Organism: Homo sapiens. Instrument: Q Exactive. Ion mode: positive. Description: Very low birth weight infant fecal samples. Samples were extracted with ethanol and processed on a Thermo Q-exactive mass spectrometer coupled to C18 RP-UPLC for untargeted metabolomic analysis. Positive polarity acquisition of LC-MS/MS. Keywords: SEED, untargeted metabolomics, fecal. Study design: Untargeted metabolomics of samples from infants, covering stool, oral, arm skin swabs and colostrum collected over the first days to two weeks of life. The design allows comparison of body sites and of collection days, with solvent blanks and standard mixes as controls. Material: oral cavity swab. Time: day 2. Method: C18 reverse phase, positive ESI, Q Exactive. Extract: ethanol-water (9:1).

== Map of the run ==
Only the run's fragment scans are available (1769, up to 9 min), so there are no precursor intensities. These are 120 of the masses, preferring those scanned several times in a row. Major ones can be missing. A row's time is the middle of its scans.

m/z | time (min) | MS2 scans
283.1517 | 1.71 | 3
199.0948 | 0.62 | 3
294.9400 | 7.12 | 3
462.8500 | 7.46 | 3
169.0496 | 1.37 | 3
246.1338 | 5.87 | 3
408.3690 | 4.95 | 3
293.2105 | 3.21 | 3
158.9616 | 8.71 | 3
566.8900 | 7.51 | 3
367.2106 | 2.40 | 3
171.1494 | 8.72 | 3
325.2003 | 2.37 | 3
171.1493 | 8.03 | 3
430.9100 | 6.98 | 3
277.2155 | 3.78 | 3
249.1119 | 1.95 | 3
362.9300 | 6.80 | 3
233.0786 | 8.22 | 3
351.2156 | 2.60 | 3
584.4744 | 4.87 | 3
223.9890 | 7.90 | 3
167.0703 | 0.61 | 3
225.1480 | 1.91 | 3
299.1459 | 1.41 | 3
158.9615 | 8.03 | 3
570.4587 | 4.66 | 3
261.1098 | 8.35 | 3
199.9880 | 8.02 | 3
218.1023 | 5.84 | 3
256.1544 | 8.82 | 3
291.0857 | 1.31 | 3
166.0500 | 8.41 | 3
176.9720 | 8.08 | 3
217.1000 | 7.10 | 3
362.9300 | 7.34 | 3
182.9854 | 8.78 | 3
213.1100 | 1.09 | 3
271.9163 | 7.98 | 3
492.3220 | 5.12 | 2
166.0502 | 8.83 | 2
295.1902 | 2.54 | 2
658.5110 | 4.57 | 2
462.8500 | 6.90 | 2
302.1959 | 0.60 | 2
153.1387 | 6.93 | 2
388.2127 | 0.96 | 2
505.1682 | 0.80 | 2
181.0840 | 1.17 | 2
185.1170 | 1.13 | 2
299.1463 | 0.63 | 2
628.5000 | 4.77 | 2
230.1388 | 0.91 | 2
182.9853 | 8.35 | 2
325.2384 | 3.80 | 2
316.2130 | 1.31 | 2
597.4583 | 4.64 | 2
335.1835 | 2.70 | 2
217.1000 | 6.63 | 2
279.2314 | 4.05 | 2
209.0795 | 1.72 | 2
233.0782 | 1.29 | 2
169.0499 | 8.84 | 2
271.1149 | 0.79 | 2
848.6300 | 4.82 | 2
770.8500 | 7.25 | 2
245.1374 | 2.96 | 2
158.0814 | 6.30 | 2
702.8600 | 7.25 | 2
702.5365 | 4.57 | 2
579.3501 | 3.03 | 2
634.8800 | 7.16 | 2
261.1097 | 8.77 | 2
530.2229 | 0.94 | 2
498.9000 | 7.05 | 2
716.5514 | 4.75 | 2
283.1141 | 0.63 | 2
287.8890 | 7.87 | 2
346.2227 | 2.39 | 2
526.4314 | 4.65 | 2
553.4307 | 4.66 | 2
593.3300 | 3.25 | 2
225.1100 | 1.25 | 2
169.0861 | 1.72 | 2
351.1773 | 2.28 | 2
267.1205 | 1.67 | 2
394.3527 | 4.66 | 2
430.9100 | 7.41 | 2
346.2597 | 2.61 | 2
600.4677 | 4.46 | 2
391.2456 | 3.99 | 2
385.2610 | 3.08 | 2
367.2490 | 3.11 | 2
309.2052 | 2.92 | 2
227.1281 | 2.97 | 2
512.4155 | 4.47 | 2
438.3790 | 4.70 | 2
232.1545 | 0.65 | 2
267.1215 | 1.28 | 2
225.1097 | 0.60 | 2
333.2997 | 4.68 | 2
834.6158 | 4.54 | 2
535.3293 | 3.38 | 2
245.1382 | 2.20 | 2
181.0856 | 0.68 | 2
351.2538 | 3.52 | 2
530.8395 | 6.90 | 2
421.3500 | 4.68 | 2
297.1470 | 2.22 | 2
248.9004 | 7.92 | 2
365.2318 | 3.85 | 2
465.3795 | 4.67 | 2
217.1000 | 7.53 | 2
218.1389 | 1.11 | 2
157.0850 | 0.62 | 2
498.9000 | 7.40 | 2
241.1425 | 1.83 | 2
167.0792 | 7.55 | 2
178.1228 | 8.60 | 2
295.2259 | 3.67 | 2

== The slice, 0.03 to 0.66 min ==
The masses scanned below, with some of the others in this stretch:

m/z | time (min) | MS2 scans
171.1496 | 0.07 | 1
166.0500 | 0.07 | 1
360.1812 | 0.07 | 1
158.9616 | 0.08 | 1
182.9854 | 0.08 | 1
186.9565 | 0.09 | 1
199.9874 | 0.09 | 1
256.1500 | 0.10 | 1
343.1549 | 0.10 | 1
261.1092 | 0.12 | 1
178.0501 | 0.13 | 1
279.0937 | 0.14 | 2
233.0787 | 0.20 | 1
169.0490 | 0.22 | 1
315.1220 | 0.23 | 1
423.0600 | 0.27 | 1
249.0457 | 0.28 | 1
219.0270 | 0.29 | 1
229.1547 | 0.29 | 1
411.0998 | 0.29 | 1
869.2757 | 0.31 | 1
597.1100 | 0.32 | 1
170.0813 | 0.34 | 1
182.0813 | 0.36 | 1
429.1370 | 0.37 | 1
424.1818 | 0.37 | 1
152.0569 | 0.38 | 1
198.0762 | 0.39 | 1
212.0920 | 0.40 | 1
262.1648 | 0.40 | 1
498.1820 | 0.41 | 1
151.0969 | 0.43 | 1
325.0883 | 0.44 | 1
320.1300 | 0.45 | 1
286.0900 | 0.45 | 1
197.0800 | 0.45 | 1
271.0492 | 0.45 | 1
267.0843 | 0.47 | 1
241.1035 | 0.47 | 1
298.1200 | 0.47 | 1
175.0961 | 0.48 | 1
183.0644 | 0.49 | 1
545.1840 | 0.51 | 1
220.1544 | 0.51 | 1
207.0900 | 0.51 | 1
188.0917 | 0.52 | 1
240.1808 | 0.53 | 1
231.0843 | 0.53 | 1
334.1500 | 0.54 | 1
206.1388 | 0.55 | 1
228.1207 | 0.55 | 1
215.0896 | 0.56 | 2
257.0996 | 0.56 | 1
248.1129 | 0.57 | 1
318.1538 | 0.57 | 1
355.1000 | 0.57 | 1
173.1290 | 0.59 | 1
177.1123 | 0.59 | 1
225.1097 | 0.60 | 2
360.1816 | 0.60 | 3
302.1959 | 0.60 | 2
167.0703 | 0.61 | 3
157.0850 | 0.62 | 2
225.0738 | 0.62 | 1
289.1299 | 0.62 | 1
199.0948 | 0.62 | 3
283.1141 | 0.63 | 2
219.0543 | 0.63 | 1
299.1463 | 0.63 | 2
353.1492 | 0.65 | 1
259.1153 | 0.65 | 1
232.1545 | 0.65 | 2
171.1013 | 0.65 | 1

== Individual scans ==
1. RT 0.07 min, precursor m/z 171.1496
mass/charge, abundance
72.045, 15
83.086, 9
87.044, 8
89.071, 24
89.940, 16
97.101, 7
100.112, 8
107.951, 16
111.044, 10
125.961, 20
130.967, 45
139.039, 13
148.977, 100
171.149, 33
Best ion formula, uncertain: C9H19N2O+. Much of the strong signal is not assigned to this ion.

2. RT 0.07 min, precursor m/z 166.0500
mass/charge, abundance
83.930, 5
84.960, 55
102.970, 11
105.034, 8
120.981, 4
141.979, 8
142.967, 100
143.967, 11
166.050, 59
Best ion formula, uncertain: C8H8NO3+. This scan alone may not settle the call. Much of the strong signal is not assigned to this ion.

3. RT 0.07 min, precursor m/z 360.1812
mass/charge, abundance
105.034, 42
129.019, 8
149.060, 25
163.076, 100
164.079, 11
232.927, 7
Tentatively Di(propylene glycol) dibenzoate, CC(COCC(C)OC(=O)c1ccccc1)OC(=O)c1ccccc1 (C20H22O5, [M+NH4]+). Likely class: Benzene and substituted derivatives.
Fragment ions: 163.076 C10H11O2+ (C10H15NO3 lost) | 149.060 C9H9O2+ | 129.019 C5H5O4+ | 105.034 C7H5O+
Possible structures for C20H22O5 [M+NH4]+ (probability): Di(propylene glycol) dibenzoate, CC(COCC(C)OC(=O)c1ccccc1)OC(=O)c1ccccc1, p=61% | 2-(2-benzoyloxypropoxy)propyl benzoate, CC(COC(=O)c1ccccc1)OCC(C)OC(=O)c1ccccc1, p=14% | 2-(1-benzoyloxypropan-2-yloxy)propyl benzoate, CC(COC(=O)c1ccccc1)OC(C)COC(=O)c1ccccc1, p=6% | 3-(3-benzoyloxypropoxy)propyl benzoate, O=C(OCCCOCCCOC(=O)c1ccccc1)c1ccccc1, p=4% | something else, p=15%

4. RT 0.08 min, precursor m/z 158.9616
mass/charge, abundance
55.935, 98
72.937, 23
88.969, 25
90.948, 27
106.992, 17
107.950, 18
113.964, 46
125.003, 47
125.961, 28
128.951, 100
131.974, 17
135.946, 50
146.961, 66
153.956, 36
Likely salt cluster ion.

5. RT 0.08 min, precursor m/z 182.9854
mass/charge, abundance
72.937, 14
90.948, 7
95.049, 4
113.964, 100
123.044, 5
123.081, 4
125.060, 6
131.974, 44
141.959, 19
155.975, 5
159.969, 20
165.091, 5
Likely inorganic or metal-containing ion.

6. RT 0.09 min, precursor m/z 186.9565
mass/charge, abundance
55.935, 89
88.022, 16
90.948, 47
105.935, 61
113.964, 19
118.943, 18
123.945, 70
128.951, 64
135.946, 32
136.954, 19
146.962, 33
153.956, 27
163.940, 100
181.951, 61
Likely inorganic or metal-containing ion.

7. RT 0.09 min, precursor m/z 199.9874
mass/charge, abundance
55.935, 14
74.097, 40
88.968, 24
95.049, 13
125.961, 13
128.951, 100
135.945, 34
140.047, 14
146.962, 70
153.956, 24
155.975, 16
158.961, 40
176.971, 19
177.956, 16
Likely iron adduct ion: FeC5H8N2O3+.

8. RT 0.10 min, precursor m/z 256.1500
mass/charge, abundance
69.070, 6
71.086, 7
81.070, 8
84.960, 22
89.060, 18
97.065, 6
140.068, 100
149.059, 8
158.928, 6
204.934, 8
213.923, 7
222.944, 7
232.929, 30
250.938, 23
By mass alone: 89.060 C4H9O2+, 71.086 C5H11+, 69.070 C5H9+. Commonly read as 89.060 (polyethylene glycol unit), though other structures fit. No formula scored well. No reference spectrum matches.

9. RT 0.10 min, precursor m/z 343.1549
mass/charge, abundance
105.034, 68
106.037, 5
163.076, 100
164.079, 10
Tentatively Di(propylene glycol) dibenzoate, CC(COCC(C)OC(=O)c1ccccc1)OC(=O)c1ccccc1 (C20H22O5, [M+H]+). Likely class: Benzene and substituted derivatives.
Fragment ions: 163.076 C10H11O2+ (C10H12O3 lost) | 105.034 C7H5O+
Possible structures for C20H22O5 [M+H]+ (probability): Di(propylene glycol) dibenzoate, CC(COCC(C)OC(=O)c1ccccc1)OC(=O)c1ccccc1, p=61% | 2-(2-benzoyloxypropoxy)propyl benzoate, CC(COC(=O)c1ccccc1)OCC(C)OC(=O)c1ccccc1, p=11% | 3-(3-benzoyloxypropoxy)propyl benzoate, O=C(OCCCOCCCOC(=O)c1ccccc1)c1ccccc1, p=10% | 2-(1-benzoyloxypropan-2-yloxy)propyl benzoate, CC(COC(=O)c1ccccc1)OC(C)COC(=O)c1ccccc1, p=9% | something else, p=9%

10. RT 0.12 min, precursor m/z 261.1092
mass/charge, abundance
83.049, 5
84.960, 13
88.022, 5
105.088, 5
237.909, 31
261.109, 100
Best ion formula, uncertain: C13H18NaO4+. Another ion of the same compound would help confirm this.

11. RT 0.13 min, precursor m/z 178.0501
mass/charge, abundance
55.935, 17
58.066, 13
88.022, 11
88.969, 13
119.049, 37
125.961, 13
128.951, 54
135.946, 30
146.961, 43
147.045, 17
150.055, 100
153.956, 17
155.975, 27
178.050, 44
Best ion formula, uncertain: C9H8NO3+.

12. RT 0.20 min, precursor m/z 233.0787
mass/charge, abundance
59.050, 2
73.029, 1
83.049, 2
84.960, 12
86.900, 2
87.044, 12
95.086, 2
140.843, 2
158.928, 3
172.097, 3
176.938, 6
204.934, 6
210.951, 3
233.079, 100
Likely inorganic or metal-containing ion. This scan alone may not settle the call.

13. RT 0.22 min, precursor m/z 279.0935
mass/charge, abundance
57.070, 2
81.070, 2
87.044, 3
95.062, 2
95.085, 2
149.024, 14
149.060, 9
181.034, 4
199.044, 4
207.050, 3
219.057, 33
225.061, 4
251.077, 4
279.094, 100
Composition C18H16OP+; not identified further. This scan alone may not settle the call.

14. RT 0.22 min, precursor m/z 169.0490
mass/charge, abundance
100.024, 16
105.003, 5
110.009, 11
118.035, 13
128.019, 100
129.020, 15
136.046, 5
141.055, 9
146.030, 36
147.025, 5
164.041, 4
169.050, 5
Best ion formula, uncertain: C8H9O4+. This scan alone may not settle the call. Much of the strong signal is not assigned to this ion.

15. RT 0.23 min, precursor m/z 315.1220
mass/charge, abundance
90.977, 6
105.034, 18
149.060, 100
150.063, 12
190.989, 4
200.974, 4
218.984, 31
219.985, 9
Likely Diethylene glycol dibenzoate, O=C(OCCOCCOC(=O)c1ccccc1)c1ccccc1 (C18H18O5, [M+H]+). This scan alone may not settle the call.
Fragment ions: 149.060 C9H9O2+ (C9H10O3 lost) | 105.034 C7H5O+ benzoyl
Possible structures for C18H18O5 [M+H]+ (probability): Diethylene glycol dibenzoate, O=C(OCCOCCOC(=O)c1ccccc1)c1ccccc1, p=72% | something else, p=28%

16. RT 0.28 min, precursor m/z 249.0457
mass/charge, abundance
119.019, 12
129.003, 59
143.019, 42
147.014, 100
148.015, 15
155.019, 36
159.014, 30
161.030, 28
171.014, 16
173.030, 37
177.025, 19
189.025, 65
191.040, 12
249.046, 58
Losses from the precursor: C2H4O2 to 189.025. Ranked ion formulas (unconfirmed): C6H9N4O7+, score 0.16. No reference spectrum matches.

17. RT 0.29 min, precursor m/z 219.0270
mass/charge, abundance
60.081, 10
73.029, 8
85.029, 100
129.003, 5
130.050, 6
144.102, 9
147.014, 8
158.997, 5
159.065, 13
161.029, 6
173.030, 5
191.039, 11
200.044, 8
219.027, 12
Best ion formula, uncertain: C6H12KO6+. This scan alone may not settle the call.
Fragment ions: 219.027 precursor | 85.029 C4H5O2+ | 73.029 C3H5O2+ (C3H7KO4 lost)

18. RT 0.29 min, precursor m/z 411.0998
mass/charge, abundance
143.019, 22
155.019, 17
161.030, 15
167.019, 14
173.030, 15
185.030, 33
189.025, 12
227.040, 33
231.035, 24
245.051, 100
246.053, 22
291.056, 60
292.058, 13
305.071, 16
Losses from the precursor: C6H12O6 to 231.035. Ranked ion formulas (unconfirmed): C12H19N4O12+, score 0.23. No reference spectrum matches.

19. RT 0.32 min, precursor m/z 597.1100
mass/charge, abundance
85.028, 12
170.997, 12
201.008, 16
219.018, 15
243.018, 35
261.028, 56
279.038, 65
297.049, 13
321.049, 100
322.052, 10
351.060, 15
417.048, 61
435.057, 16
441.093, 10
Losses from the precursor: C6H10O5 to 435.057, C6H12O6 to 417.048. By mass alone: 85.028 C4H5O2+. No formula scored well. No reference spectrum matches.

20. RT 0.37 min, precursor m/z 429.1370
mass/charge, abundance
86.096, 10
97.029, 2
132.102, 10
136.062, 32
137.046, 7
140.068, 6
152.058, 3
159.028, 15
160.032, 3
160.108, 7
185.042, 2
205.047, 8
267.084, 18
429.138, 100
Losses from the precursor: C6H10O5 to 267.084. By mass alone: 86.096 C5H12N+. Commonly read as 86.096 (leucine or isoleucine immonium), though other structures fit. No formula scored well. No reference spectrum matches.

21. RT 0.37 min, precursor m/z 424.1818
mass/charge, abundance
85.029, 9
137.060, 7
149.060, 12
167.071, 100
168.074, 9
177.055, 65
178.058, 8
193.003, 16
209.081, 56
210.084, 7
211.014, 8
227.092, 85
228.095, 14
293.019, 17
C17H30NO11+; most likely C17H26O11 as [M+NH4]+. No structure assigned.
Fragment ions: 227.092 C11H15O5+ (C6H15NO6 lost) | 209.081 C11H13O4+ | 177.055 C10H9O3+ | 167.071 C9H11O3+ | 149.060 C9H9O2+ | 137.060 C8H9O2+ | 85.029 C4H5O2+
Possible structures for C17H26O11 [M+NH4]+ (probability): COc1cc(C(O)C(O)CO)cc(OC)c1OC1OC(CO)C(O)C(O)C1O, p=15% | COc1cc(C(O)C(CO)OC2OC(CO)C(O)C(O)C2O)cc(OC)c1O, p=13% | COc1cc(C(OC2OC(CO)C(O)C(O)C2O)C(O)CO)cc(OC)c1O, p=12% | COc1cc(C(O)C(O)COC2OC(CO)C(O)C(O)C2O)cc(OC)c1O, p=3% | something else, p=57%

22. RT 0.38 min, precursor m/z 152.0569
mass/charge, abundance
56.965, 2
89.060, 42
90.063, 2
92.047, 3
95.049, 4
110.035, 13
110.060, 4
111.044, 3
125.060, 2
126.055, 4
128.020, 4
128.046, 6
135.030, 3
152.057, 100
Composition C5H6N5O+; not identified further.

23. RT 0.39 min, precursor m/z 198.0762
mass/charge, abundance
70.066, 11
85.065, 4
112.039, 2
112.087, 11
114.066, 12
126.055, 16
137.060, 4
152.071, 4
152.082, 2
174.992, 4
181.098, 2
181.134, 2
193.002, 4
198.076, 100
Likely calcium adduct ion: CaC3H16N3O4+.

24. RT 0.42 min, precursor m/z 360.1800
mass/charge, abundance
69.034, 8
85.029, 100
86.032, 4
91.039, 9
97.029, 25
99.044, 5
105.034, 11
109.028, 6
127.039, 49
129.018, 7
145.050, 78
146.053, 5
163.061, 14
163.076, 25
Tentatively Di(propylene glycol) dibenzoate, CC(COCC(C)OC(=O)c1ccccc1)OC(=O)c1ccccc1 or a related isomer (C20H22O5, [M+NH4]+). Likely class: Benzene and substituted derivatives. This scan alone may not settle the call.
Fragment ions: 163.076 C10H11O2+ (C10H15NO3 lost) | 163.061 C6H11O5+ (C14H15N lost) | 145.050 C6H9O4+ | 129.018 C5H5O4+ | 127.039 C6H7O3+ | 109.028 C6H5O2+ | 105.034 C7H5O+ | 99.044 C5H7O2+ | 97.029 C5H5O2+ | 91.039 C3H7O3+ | 85.029 C4H5O2+ | 69.034 C4H5O+
Possible structures for C20H22O5 [M+NH4]+ (probability): Di(propylene glycol) dibenzoate, CC(COCC(C)OC(=O)c1ccccc1)OC(=O)c1ccccc1, p=29% | 2-(2-benzoyloxypropoxy)propyl benzoate, CC(COC(=O)c1ccccc1)OCC(C)OC(=O)c1ccccc1, p=15% | 2-(1-benzoyloxypropan-2-yloxy)propyl benzoate, CC(COC(=O)c1ccccc1)OC(C)COC(=O)c1ccccc1, p=8% | 3-(3-benzoyloxypropoxy)propyl benzoate, O=C(OCCCOCCCOC(=O)c1ccccc1)c1ccccc1, p=4% | something else, p=44%

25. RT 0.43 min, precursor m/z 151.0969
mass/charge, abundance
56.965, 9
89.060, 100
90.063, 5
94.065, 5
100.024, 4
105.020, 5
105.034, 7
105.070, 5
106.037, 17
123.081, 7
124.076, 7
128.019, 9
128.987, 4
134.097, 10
C6H15O4+; most likely C6H14O4 as [M+H]+. No structure assigned. This scan alone may not settle the call.
Fragment ions: 89.060 C4H9O2+ (C2H6O2 lost)
Possible structures for C6H14O4 [M+H]+ (probability): Triethylene glycol, OCCOCCOCCO, p=42% | something else, p=58%

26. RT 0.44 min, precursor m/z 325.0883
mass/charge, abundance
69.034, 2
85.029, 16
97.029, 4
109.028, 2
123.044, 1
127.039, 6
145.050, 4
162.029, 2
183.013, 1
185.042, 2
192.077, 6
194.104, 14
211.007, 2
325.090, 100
C13H18NaO8+; most likely C13H18O8 as [M+Na]+. No structure assigned. This scan alone may not settle the call.
Fragment ions: 325.090 precursor | 185.042 C6H10NaO5+ (C7H8O3 lost) | 183.013 C4H7O8+ (C9H11Na lost) | 162.029 C7H7NaO3+• | 145.050 C6H9O4+ (C7H9NaO4 lost) | 127.039 C6H7O3+ (C7H11NaO5 lost) | 123.044 C7H7O2+ | 109.028 C6H5O2+ | 97.029 C5H5O2+ | 85.029 C4H5O2+ | 69.034 C4H5O+
Possible structures for C13H18O8 [M+Na]+ (probability): Methoxybenzenediol + O-Hex, COc1cc(O)ccc1OC1OC(CO)C(O)C(O)C1O, p=5% | Tachioside, COc1cc(OC2OC(CO)C(O)C(O)C2O)ccc1O, p=3% | COc1cc(O)cc(OC2OC(CO)C(O)C(O)C2O)c1, p=3% | something else, p=89%

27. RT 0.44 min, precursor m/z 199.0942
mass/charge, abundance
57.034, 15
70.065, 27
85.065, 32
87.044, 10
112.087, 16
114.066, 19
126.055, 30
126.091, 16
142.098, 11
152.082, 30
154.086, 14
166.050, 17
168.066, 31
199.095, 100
By mass alone: 87.044 C4H7O2+, 70.065 C4H8N+, 57.034 C3H5O+. Commonly read as 70.065 (proline immonium), though other structures fit. No formula scored well. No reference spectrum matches.

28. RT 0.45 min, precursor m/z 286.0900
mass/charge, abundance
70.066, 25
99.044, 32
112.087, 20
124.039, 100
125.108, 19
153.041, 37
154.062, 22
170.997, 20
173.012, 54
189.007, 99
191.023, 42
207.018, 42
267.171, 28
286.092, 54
Best ion formula, uncertain: C12H16NO7+. This scan alone may not settle the call.

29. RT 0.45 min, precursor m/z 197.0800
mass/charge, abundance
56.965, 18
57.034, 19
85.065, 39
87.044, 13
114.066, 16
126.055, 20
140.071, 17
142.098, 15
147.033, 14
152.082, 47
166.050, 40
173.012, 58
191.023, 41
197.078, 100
Best ion formula, uncertain: C8H14NaO4+. This scan alone may not settle the call.

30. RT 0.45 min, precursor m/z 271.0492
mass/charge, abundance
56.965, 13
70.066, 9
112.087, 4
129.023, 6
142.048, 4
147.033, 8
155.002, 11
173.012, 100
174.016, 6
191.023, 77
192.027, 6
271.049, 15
Likely metal adduct ion.

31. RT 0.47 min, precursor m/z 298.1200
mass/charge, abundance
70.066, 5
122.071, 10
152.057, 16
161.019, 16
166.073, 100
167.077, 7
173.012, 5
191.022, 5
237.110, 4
Ranked ion formulas (unconfirmed): C16H16N3O3+, score 0.10. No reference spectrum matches.

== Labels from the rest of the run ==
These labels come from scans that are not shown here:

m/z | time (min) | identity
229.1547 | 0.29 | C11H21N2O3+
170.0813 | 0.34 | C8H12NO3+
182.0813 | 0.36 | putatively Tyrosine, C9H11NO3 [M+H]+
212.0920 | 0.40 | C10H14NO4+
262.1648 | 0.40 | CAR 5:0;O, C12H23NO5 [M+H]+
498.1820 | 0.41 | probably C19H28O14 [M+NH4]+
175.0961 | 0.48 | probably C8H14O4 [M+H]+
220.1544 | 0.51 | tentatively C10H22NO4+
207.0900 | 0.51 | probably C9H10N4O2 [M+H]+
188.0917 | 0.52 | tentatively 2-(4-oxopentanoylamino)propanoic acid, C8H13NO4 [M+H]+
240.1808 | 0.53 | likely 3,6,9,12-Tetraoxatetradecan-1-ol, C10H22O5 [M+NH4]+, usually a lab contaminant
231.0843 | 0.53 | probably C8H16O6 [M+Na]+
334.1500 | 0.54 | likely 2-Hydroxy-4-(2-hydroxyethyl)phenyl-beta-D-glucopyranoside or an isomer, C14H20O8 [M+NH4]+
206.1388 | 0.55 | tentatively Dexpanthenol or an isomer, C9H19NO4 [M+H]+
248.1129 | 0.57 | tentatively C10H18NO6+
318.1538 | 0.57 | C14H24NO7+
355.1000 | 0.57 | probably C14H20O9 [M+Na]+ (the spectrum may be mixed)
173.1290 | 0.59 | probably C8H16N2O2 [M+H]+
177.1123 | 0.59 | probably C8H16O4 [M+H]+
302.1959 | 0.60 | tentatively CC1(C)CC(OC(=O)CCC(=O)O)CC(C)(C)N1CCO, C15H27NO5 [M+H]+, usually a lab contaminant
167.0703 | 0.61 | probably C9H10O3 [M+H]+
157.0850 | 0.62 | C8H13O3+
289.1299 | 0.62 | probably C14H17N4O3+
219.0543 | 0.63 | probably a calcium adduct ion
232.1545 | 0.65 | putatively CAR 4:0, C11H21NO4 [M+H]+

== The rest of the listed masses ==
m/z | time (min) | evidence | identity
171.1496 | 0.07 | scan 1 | tentatively C9H19N2O+ (the spectrum may be mixed)
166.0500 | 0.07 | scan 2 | tentatively C8H8NO3+ (the spectrum may be mixed)
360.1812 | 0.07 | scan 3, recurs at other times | tentatively Di(propylene glycol) dibenzoate, C20H22O5 [M+NH4]+, usually a lab contaminant (perhaps background, or a peak's tail)
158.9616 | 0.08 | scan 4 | probably a salt cluster ion
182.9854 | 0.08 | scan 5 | probably an inorganic or metal-containing ion
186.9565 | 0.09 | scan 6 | probably an inorganic or metal-containing ion
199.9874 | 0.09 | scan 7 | probably an iron adduct ion
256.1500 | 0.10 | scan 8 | unassigned
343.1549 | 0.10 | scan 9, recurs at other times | tentatively Di(propylene glycol) dibenzoate, C20H22O5 [M+H]+, usually a lab contaminant (perhaps background, or a peak's tail)
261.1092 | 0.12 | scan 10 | tentatively C13H18NaO4+
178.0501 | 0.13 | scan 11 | tentatively C9H8NO3+
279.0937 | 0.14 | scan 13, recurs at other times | probably C18H16OP+ (perhaps background, or a peak's tail)
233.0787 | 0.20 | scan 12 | probably an inorganic or metal-containing ion
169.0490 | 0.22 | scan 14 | tentatively C8H9O4+ (the spectrum may be mixed)
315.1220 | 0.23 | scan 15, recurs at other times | likely Diethylene glycol dibenzoate, C18H18O5 [M+H]+, usually a lab contaminant (perhaps background, or a peak's tail)
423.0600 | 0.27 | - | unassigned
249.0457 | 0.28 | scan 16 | unassigned
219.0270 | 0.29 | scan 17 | tentatively C6H12KO6+
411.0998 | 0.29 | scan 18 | unassigned
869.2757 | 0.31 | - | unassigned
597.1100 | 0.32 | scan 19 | unassigned
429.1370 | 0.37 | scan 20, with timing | probably [M+Na]+ of the molecule that gives 424.1818 (C17H26O11)
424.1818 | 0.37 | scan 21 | probably C17H26O11 [M+NH4]+
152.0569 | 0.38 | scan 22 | probably C5H6N5O+
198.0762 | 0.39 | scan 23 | probably a calcium adduct ion
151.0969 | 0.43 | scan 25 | probably C6H14O4 [M+H]+
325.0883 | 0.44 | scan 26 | probably C13H18O8 [M+Na]+
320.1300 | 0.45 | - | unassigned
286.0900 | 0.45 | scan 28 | tentatively C12H16NO7+
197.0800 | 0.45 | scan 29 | tentatively C8H14NaO4+
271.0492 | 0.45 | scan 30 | probably a metal adduct ion
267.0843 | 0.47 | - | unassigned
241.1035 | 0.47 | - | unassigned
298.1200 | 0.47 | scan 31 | unassigned
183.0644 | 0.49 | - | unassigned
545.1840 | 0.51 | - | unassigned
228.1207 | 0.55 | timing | probably [M+Na]+ of the molecule that gives 206.1388 (tentatively Dexpanthenol or an isomer)
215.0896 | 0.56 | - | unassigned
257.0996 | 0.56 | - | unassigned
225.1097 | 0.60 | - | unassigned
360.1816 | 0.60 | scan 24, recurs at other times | tentatively Di(propylene glycol) dibenzoate or an isomer, C20H22O5 [M+NH4]+, usually a lab contaminant (perhaps background, or a peak's tail)
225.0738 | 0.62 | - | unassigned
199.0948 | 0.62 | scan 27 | unassigned
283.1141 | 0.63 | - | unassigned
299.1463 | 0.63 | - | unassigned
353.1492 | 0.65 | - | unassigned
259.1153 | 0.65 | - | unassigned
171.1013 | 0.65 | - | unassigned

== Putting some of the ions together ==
- At 0.37 min, 2 masses probably come from one molecule, C17H26O11: 424.1818 [M+NH4]+ and 429.1370 [M+Na]+.
- At 0.55 min, 2 masses probably come from one molecule, tentatively Dexpanthenol or an isomer (C9H19NO4): 206.1388 [M+H]+ and 228.1207 [M+Na]+.